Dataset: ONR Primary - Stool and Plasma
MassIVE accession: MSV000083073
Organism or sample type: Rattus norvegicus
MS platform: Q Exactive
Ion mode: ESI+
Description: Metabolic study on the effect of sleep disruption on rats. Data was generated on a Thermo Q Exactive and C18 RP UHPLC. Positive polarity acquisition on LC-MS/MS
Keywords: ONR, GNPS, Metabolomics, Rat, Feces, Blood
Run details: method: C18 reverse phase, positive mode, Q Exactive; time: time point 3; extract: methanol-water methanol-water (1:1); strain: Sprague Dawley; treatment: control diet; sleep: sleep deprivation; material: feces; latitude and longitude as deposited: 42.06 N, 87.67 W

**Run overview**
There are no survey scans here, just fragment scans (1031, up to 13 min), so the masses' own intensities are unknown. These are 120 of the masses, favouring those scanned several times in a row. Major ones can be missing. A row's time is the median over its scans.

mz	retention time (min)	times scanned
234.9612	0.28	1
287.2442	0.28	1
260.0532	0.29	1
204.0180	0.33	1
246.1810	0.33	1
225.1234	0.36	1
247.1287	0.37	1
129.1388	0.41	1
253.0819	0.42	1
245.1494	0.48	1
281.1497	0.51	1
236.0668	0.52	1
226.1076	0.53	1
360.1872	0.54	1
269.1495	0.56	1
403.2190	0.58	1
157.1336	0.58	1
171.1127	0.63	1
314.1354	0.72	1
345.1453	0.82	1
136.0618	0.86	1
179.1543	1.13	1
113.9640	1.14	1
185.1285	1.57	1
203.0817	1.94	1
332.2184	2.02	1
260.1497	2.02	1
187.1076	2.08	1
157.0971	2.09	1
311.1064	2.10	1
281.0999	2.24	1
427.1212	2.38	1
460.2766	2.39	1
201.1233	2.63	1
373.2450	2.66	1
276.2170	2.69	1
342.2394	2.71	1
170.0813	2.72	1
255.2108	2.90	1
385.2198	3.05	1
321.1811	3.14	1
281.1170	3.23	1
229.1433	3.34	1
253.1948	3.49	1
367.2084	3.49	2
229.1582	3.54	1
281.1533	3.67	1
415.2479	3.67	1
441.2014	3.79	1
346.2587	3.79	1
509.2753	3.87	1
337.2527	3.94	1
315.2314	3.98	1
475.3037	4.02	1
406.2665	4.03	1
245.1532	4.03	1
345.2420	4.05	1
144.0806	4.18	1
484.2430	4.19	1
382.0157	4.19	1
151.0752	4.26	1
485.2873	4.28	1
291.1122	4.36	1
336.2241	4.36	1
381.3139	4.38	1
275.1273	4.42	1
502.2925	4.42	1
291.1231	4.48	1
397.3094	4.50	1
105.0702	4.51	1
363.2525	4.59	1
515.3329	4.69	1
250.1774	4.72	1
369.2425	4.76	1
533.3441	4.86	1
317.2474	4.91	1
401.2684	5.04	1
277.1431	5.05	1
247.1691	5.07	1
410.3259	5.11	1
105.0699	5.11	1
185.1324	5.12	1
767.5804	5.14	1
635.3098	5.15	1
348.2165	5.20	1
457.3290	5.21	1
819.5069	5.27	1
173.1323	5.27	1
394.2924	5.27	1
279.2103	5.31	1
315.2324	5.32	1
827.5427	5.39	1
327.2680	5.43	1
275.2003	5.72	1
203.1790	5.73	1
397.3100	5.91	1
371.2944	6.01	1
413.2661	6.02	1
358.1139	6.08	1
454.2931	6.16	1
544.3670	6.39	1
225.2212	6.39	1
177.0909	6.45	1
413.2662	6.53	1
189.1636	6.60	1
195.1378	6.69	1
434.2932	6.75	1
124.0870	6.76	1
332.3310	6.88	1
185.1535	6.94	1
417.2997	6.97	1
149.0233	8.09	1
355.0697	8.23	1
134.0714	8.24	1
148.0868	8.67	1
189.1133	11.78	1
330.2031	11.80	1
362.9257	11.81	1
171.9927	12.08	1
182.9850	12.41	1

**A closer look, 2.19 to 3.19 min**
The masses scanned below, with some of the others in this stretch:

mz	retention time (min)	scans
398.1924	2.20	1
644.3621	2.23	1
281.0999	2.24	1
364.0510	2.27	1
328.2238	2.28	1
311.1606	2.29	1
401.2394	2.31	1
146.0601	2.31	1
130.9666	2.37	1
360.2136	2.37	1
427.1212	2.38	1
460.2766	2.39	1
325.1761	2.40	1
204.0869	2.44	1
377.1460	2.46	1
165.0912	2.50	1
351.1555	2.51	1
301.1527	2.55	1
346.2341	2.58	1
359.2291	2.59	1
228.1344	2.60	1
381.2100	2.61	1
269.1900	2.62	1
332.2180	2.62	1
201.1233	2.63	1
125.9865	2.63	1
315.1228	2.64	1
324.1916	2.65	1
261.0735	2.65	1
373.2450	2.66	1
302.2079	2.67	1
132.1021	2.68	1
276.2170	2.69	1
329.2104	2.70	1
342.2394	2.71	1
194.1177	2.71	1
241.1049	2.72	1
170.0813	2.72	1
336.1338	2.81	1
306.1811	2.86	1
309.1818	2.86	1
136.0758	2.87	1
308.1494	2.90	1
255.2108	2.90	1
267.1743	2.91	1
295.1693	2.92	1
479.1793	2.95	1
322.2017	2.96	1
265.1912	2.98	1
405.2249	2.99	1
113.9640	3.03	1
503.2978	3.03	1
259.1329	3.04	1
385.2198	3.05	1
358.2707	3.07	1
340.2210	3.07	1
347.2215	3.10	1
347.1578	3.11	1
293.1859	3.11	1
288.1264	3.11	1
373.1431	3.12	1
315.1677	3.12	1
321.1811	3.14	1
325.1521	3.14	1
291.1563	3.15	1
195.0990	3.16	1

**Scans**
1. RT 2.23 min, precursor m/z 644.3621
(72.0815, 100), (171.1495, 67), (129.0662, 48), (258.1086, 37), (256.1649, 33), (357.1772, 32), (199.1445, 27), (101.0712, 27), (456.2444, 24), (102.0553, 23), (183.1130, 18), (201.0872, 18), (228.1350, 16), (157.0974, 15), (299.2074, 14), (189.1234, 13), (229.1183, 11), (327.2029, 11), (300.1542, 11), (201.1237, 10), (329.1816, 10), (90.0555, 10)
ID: Likely formula C28H49N7O10 ([M+H]+, ion C28H50N7O10+). Confidence 0.87.
Fragment ions:
72.0815 = C4H10N+
90.0555 = C3H8NO2+
101.0712 = C4H9N2O+
102.0553 = C4H8NO2+
129.0662 = C5H9N2O2+
157.0974 = C7H13N2O2+
171.1495 = C9H19N2O+
183.1130 = C9H15N2O2+
189.1234 = C8H17N2O3+
199.1445 = C10H19N2O2+
201.0872 = C8H13N2O4+
201.1237 = C9H17N2O3+
228.1350 = C10H18N3O3+
229.1183 = C10H17N2O4+
256.1649 = C10H20N6O2+•
258.1086 = C10H16N3O5+
Structure candidates for C28H49N7O10 [M+H]+, most likely first:
CC(NC(=O)C(NC(=O)C(CCC(=O)O)NC(=O)C(C)NC(=O)CNC(=O)C(NC(=O)C(N)C(C)C)C(C)C)C(C)C)C(=O)O (in silico) (10%)
something else (90%)

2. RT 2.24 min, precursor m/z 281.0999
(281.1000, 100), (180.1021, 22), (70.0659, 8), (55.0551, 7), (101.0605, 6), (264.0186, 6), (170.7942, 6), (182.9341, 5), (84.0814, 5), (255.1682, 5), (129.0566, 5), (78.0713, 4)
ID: By mass alone: 101.0605 C5H9O2+, 84.0814 C5H10N+, 70.0659 C4H8N+. No confident formula. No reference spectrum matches.

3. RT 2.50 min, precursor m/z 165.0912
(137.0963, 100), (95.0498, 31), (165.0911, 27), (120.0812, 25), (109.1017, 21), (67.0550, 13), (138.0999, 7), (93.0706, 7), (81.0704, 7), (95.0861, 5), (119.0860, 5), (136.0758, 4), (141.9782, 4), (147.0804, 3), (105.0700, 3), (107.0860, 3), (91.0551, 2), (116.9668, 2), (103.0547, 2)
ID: Mass differences fit CO to 137.0963. Candidate ion formulas, none certain: C10H13O2+ 0.93. Under C10H13O2+: assigned product ions: 137.0963 C9H13O+, 119.0860 C9H11+, 109.1017 C8H13+, 95.0861 C7H11+, 95.0498 C6H7O+, 93.0706 C7H9+, 81.0704 C6H9+, 67.0550 C5H7+. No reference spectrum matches.

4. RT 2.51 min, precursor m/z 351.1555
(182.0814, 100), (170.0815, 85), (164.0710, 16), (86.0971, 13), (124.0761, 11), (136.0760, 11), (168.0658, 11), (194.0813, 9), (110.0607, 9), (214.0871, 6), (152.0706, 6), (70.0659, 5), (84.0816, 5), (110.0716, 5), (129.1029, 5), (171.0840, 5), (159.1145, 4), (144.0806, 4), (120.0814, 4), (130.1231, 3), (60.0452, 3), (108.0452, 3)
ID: By mass alone: 170.0815 C8H12NO3+, 168.0658 C8H10NO3+, 152.0706 C8H10NO2+, 136.0760 C8H10NO+, 124.0761 C7H10NO+, 110.0607 C6H8NO+, 86.0971 C5H12N+. Candidate ion formulas, none certain: C17H23N2O6+ 0.19. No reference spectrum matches.

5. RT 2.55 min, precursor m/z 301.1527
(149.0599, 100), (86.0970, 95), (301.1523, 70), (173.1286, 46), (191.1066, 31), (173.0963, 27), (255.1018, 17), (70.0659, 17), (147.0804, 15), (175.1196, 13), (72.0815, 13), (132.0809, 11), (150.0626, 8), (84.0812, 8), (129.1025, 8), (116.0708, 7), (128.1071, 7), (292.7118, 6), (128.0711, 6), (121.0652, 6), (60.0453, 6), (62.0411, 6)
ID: Likely formula C15H22N2O3 ([M+Na]+, ion C15H22N2NaO3+). A better scan would help confirm this. Confidence 0.77.
Fragment ions:
60.0453 = C2H6NO+
70.0659 = C4H8N+
72.0815 = C4H10N+
84.0812 = C5H10N+
86.0970 = C5H12N+
116.0708 = C5H10NO2+
121.0652 = C8H9O+
128.0711 = C6H10NO2+
128.1071 = C7H14NO+
129.1025 = C6H13N2O+
132.0809 = C9H10N+
147.0804 = C10H11O+
149.0599 = C9H9O2+
173.0963 = C12H13O+
173.1286 = C8H17N2O2+
191.1066 = C12H15O2+
301.1523 = C15H22N2NaO3+ precursor
Structure candidates for C15H22N2O3 [M+Na]+, most likely first:
tolycaine, CCN(CC)CC(=O)Nc1c(C)cccc1C(=O)OC (33%)
something else (67%)

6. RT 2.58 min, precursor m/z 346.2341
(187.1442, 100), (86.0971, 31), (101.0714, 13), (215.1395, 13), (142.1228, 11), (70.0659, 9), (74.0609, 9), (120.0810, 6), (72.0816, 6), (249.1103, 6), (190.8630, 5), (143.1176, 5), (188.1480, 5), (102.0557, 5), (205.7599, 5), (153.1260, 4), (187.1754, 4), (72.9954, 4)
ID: Likely formula C16H31N3O5 ([M+H]+, ion C16H32N3O5+). Confidence 0.95. Class: Polypeptides.
Fragment ions:
70.0659 = C4H8N+
72.0816 = C4H10N+
74.0609 = C3H8NO+
86.0971 = C5H12N+
101.0714 = C4H9N2O+
102.0557 = C4H8NO2+
120.0810 = C8H10N+
142.1228 = C8H16NO+
143.1176 = C7H15N2O+
187.1442 = C9H19N2O2+
215.1395 = C10H19N2O3+
Structure candidates for C16H31N3O5 [M+H]+, most likely first:
Thr-Ile-Ile, CCC(C)C(NC(=O)C(NC(=O)C(N)C(C)O)C(C)CC)C(=O)O (13%)
Thr-Ile-Leu, CCC(C)C(NC(=O)C(N)C(C)O)C(=O)NC(CC(C)C)C(=O)O (7%)
Thr-Leu-Ile, CCC(C)C(NC(=O)C(CC(C)C)NC(=O)C(N)C(C)O)C(=O)O (5%)
something else (75%)

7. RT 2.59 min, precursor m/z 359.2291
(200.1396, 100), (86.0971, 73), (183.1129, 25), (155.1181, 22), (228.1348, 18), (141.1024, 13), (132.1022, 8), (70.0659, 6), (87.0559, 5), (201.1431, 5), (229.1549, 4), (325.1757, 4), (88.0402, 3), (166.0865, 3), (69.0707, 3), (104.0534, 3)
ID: [M+H]+ of C16H30N4O5; a weak lead is Asn-Leu-Ile, CCC(C)C(NC(=O)C(CC(C)C)NC(=O)C(N)CC(N)=O)C(=O)O or something close to it. Confidence 0.52. Class: Polypeptides.
Fragment ions:
70.0659 = C4H8N+
86.0971 = C5H12N+
87.0559 = C3H7N2O+
132.1022 = C6H14NO2+
141.1024 = C7H13N2O+
155.1181 = C8H15N2O+
183.1129 = C9H15N2O2+
200.1396 = C9H18N3O2+
228.1348 = C10H18N3O3+
229.1549 = C11H21N2O3+

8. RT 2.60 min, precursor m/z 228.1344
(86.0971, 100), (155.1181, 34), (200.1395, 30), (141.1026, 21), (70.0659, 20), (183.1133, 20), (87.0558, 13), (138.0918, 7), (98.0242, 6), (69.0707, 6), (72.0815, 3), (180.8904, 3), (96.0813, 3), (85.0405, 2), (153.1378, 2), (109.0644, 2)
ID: Ion formula probably C10H18N3O3+. This ion alone may not settle the call. Confidence 0.69.
Fragment ions:
69.0707 = C5H9+
70.0659 = C4H8N+
86.0971 = C5H12N+
87.0558 = C3H7N2O+
98.0242 = C4H4NO2+
138.0918 = C8H12NO+ loss of C2H6N2O2
141.1026 = C7H13N2O+ loss of C3H5NO2
155.1181 = C8H15N2O+ loss of C2H3NO2
183.1133 = C9H15N2O2+ loss of CH3NO
200.1395 = C9H18N3O2+ loss of CO

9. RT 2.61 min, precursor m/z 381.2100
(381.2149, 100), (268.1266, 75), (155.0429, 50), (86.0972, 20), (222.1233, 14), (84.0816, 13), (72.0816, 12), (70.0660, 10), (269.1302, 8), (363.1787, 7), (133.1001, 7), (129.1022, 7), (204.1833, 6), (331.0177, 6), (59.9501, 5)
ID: Appears at about the same time as scan 7, and together they fit one molecule, C16H30N4O5, as [M+H]+ there and [M+Na]+ here. From this scan alone: By mass alone: 129.1022 C6H13N2O+, 86.0972 C5H12N+. No confident formula. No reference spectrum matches.

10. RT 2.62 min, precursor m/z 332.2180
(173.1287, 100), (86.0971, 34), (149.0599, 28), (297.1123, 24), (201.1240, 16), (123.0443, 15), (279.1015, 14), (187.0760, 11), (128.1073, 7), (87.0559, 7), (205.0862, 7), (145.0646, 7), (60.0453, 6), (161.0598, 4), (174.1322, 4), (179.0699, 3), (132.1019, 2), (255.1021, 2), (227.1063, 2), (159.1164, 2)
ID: [M+H]+ of C15H29N3O5; a weak lead is Ser-Ile-Ile, CCC(C)C(NC(=O)C(NC(=O)C(N)CO)C(C)CC)C(=O)O or something close to it. Confidence 0.51.
Fragment ions:
60.0453 = C2H6NO+
86.0971 = C5H12N+
87.0559 = C3H7N2O+
123.0443 = C7H7O2+
128.1073 = C7H14NO+
145.0646 = C10H9O+
149.0599 = C9H9O2+
173.1287 = C8H17N2O2+
201.1240 = C9H17N2O3+
Structure candidates for C15H29N3O5 [M+H]+, most likely first:
Ser-Ile-Ile, CCC(C)C(NC(=O)C(NC(=O)C(N)CO)C(C)CC)C(=O)O (9%)
Ser-Leu-Leu, CC(C)CC(NC(=O)C(CC(C)C)NC(=O)C(N)CO)C(=O)O (4%)
Ser-Ile-Leu, CCC(C)C(NC(=O)C(N)CO)C(=O)NC(CC(C)C)C(=O)O (3%)
something else (84%)

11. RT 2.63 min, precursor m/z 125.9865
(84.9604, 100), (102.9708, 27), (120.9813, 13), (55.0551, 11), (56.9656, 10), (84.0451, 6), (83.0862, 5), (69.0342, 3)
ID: Likely calcium adduct ion: CaC3H4NO2+. Confidence 0.65.

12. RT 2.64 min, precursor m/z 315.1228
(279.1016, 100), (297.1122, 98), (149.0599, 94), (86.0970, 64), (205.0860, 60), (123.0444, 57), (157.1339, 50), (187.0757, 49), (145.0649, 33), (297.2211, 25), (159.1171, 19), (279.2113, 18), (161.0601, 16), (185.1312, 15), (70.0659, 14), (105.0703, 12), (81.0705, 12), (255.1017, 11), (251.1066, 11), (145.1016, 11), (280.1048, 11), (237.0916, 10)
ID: Mass differences fit H2O to 297.1122, 2 H2O to 279.1016, C2H4O2 to 255.1017, CH2O2 + H2O to 251.1066. By mass alone: 159.1171 C12H15+, 157.1339 C8H17N2O+, 145.1016 C11H13+, 123.0444 C7H7O2+, 105.0703 C8H9+, 86.0970 C5H12N+, 81.0705 C6H9+. No confident formula. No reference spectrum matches.

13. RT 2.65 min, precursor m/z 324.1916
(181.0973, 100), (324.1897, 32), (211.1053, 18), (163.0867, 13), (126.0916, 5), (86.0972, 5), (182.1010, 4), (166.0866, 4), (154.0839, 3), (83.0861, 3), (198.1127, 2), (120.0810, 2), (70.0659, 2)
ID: Candidate ion formulas, none certain: C16H26N3O4+ 0.81. If right, neutral C16H25N3O4, [M+H]+. Under C16H26N3O4+: assigned ions: 181.0973 C9H13N2O2+, 166.0866 C9H12NO2+, 163.0867 C9H11N2O+, 126.0916 C7H12NO+, 86.0972 C5H12N+. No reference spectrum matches.

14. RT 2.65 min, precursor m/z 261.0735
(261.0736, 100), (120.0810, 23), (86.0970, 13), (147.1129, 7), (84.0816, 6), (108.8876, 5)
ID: By mass alone: 86.0970 C5H12N+. No confident formula. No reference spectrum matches.

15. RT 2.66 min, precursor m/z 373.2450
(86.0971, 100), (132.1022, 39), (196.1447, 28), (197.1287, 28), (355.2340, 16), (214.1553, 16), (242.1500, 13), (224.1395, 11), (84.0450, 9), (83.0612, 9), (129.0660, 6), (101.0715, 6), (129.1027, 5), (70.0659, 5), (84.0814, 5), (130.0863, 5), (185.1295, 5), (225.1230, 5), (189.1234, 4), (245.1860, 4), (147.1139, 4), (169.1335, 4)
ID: [M+H]+ of C17H32N4O5; a weak lead is Gln-Leu-Ile, CCC(C)C(NC(=O)C(CC(C)C)NC(=O)C(N)CCC(N)=O)C(=O)O or something close to it. Confidence 0.51. Class: Carboxylic acids and derivatives.
Fragment ions:
70.0659 = C4H8N+
83.0612 = C4H7N2+
84.0450 = C4H6NO+
84.0814 = C5H10N+
86.0971 = C5H12N+
101.0715 = C4H9N2O+
129.0660 = C5H9N2O2+
129.1027 = C6H13N2O+
130.0863 = C6H12NO2+
132.1022 = C6H14NO2+
147.1139 = C6H15N2O2+
185.1295 = C9H17N2O2+
189.1234 = C8H17N2O3+
196.1447 = C10H18N3O+
197.1287 = C10H17N2O2+
214.1553 = C10H20N3O2+
224.1395 = C11H18N3O2+
225.1230 = C11H17N2O3+
242.1500 = C11H20N3O3+
245.1860 = C12H25N2O3+
355.2340 = C17H31N4O4+ loss of H2O

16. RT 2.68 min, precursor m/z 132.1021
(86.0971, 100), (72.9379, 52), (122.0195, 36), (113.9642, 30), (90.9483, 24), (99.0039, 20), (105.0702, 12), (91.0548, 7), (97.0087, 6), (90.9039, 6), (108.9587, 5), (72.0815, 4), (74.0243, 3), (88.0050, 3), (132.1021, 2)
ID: [M+H]+ of C6H13NO2; a weak lead is Leucine, CC(C)CC(N)C(=O)O or something close to it. Some main peaks are unassigned, so the spectrum may be mixed.

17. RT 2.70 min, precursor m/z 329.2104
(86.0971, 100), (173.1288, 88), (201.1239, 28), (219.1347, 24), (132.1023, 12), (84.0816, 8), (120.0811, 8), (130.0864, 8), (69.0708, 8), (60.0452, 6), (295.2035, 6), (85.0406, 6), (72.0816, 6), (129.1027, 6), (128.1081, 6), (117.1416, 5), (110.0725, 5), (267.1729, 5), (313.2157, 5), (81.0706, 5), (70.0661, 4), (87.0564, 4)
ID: By mass alone: 129.1027 C6H13N2O+, 120.0811 C8H10N+, 86.0971 C5H12N+, 84.0816 C5H10N+. No confident formula. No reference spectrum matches.

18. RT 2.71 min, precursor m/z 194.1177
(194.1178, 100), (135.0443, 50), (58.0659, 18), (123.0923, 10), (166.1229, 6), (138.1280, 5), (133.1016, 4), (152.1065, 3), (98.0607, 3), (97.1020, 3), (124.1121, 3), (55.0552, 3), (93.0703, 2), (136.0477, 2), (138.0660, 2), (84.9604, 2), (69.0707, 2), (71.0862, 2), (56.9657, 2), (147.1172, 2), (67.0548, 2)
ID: Ion formula probably C11H16NO2+. Confidence 0.89.
Fragment ions:
55.0552 = C4H7+
58.0659 = C3H8N+
93.0703 = C7H9+
97.1020 = C7H13+ loss of C4H3NO2
98.0607 = C5H8NO+ loss of C6H8O
124.1121 = C8H14N+ loss of C3H2O2
133.1016 = C10H13+ loss of CH3NO2
135.0443 = C8H7O2+ loss of C3H9N
138.1280 = C9H16N+ loss of C2O2
152.1065 = C9H14NO+ loss of C2H2O
166.1229 = C10H16NO+ loss of CO
194.1178 = C11H16NO2+ precursor

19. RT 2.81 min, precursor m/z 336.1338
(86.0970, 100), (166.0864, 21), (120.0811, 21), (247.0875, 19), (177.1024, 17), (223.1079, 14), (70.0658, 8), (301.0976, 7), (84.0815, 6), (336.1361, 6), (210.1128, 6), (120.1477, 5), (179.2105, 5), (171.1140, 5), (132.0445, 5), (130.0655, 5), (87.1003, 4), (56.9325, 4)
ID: Composition C19H18N3O3+; not identified further. A better scan would help confirm this.

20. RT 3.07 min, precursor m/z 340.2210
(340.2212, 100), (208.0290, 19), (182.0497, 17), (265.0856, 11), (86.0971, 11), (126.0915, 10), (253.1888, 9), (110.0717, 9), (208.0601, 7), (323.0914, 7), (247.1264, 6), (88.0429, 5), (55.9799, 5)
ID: Composition C15H31N3NaO4+; not identified further. This ion alone may not settle the call.

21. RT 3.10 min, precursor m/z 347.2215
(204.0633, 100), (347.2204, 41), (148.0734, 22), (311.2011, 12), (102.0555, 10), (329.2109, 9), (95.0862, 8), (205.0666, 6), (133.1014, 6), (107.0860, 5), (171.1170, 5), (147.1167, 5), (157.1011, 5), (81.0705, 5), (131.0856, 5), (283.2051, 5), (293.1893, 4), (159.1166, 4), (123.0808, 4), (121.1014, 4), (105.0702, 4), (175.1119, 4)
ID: Likely formula C21H30O4 ([M+H]+, ion C21H31O4+).

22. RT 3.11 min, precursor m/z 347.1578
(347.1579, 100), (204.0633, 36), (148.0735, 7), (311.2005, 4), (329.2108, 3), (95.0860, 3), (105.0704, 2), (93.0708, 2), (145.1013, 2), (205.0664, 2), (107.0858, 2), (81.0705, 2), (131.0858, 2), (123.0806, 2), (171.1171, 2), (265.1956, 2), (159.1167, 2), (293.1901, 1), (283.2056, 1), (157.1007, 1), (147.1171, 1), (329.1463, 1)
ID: By mass alone: 145.1013 C11H13+, 107.0858 C8H11+, 105.0704 C8H9+, 95.0860 C7H11+, 81.0705 C6H9+. No confident formula. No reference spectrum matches.

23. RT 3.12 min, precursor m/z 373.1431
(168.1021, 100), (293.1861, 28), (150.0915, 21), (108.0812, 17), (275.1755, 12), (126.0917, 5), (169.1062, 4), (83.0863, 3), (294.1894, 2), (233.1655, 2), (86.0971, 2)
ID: Mass differences fit SO3 to 293.1861. By mass alone: 150.0915 C9H12NO+, 126.0917 C7H12NO+, 108.0812 C7H10N+. Candidate ion formulas, none certain: C16H25N2O6S+ 0.28. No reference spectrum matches.

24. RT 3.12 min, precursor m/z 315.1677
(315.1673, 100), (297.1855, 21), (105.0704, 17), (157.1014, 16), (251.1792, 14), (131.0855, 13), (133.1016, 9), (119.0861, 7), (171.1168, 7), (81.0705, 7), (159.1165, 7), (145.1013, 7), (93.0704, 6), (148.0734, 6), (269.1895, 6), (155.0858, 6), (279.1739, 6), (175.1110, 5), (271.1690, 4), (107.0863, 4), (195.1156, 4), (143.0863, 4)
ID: Ion formula probably C16H24N2NaO3+. This ion alone may not settle the call. Confidence 0.58.
Fragment ions:
81.0705 = C6H9+
93.0704 = C7H9+
105.0704 = C8H9+
107.0863 = C8H11+
119.0861 = C9H11+
131.0855 = C10H11+
133.1016 = C10H13+
143.0863 = C11H11+
145.1013 = C11H13+
148.0734 = C7H11NNaO+
155.0858 = C12H11+
157.1014 = C12H13+
159.1165 = C12H15+
171.1168 = C13H15+
315.1673 = C16H24N2NaO3+ precursor

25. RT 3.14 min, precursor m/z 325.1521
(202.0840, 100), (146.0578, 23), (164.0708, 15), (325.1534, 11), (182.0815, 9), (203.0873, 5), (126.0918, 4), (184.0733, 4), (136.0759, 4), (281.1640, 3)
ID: Likely formula C17H22N2O3 ([M+Na]+, ion C17H22N2NaO3+). Confidence 0.70.
Fragment ions:
126.0918 = C7H12NO+
146.0578 = C7H9NNaO+
164.0708 = C9H10NO2+
182.0815 = C9H12NO3+
202.0840 = C10H13NNaO2+
325.1534 = C17H22N2NaO3+ precursor

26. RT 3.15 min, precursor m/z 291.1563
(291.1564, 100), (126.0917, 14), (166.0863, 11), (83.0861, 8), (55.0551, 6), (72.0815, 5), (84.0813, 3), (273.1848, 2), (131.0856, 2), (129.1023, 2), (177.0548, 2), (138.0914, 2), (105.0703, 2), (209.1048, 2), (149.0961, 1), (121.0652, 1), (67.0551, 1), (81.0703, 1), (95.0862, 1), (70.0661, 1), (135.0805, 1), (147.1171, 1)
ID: By mass alone: 149.0961 C10H13O+, 147.1171 C11H15+, 138.0914 C8H12NO+, 135.0805 C9H11O+, 129.1023 C6H13N2O+, 126.0917 C7H12NO+, 121.0652 C8H9O+, 105.0703 C8H9+, 95.0862 C7H11+, 84.0813 C5H10N+, 83.0861 C6H11+, 81.0703 C6H9+, 72.0815 C4H10N+. Candidate ion formulas, none certain: C13H19N6O2+ 0.23. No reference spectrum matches.

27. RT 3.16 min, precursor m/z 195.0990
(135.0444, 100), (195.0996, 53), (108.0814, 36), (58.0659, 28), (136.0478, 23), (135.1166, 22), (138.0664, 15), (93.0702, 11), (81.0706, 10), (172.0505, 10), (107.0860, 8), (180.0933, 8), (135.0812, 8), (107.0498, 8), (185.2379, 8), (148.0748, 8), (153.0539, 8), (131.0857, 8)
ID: Ion formula probably C9H16NaO3+. This ion alone may not settle the call.

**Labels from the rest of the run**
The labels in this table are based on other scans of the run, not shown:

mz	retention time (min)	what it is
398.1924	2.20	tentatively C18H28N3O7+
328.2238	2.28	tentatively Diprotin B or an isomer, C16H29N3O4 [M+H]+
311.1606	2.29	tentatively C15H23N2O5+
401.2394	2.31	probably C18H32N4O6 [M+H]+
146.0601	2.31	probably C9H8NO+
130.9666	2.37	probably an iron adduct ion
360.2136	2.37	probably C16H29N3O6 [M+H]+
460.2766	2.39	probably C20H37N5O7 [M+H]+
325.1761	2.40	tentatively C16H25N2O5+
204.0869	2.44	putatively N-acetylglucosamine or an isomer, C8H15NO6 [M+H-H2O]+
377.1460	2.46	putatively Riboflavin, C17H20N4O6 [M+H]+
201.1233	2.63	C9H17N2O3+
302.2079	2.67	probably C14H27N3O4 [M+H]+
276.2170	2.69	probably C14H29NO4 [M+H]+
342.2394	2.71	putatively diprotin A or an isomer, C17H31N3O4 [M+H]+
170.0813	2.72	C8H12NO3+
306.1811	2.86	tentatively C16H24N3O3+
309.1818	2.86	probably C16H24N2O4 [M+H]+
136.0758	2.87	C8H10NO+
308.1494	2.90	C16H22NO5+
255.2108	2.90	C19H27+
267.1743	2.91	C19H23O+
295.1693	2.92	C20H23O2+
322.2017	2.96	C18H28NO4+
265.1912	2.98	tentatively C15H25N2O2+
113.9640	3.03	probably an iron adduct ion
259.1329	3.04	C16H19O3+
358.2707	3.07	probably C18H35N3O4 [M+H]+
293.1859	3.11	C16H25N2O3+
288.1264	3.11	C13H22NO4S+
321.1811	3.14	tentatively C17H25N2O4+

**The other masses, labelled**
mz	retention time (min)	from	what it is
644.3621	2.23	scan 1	probably C28H49N7O10 [M+H]+
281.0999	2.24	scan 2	unknown
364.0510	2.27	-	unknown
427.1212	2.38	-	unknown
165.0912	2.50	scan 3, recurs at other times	unknown (perhaps background, or a peak's tail)
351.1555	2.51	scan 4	unknown
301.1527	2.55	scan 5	probably C15H22N2O3 [M+Na]+
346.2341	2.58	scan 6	probably C16H31N3O5 [M+H]+
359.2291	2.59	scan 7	tentatively Asn-Leu-Ile or an isomer, C16H30N4O5 [M+H]+
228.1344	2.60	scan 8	tentatively C10H18N3O3+
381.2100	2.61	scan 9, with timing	probably [M+Na]+ of the molecule that gives 359.2291 (tentatively Asn-Leu-Ile or an isomer)
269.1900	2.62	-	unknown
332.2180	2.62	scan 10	tentatively Ser-Ile-Ile or an isomer, C15H29N3O5 [M+H]+
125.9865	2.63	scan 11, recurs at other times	probably a calcium adduct ion (perhaps background, or a peak's tail)
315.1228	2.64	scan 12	unknown
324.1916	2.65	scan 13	unknown
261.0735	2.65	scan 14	unknown
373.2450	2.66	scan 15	tentatively Gln-Leu-Ile or an isomer, C17H32N4O5 [M+H]+
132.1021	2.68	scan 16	tentatively Leucine or an isomer, C6H13NO2 [M+H]+ (the spectrum may be mixed)
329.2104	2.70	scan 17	unknown
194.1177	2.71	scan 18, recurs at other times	tentatively C11H16NO2+ (perhaps background, or a peak's tail)
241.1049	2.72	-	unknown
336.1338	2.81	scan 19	probably C19H18N3O3+
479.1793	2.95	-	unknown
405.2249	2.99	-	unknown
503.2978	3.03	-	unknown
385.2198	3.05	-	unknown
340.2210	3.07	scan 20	probably C15H31N3NaO4+
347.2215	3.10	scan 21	probably C21H30O4 [M+H]+
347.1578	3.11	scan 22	unknown
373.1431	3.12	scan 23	unknown
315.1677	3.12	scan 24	tentatively C16H24N2NaO3+
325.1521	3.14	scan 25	probably C17H22N2O3 [M+Na]+
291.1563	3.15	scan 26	unknown
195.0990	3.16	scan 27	tentatively C9H16NaO3+

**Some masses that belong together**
- At 2.59 min, 2 masses probably come from one molecule, tentatively Asn-Leu-Ile or an isomer (C16H30N4O5): 359.2291 [M+H]+ and 381.2100 [M+Na]+.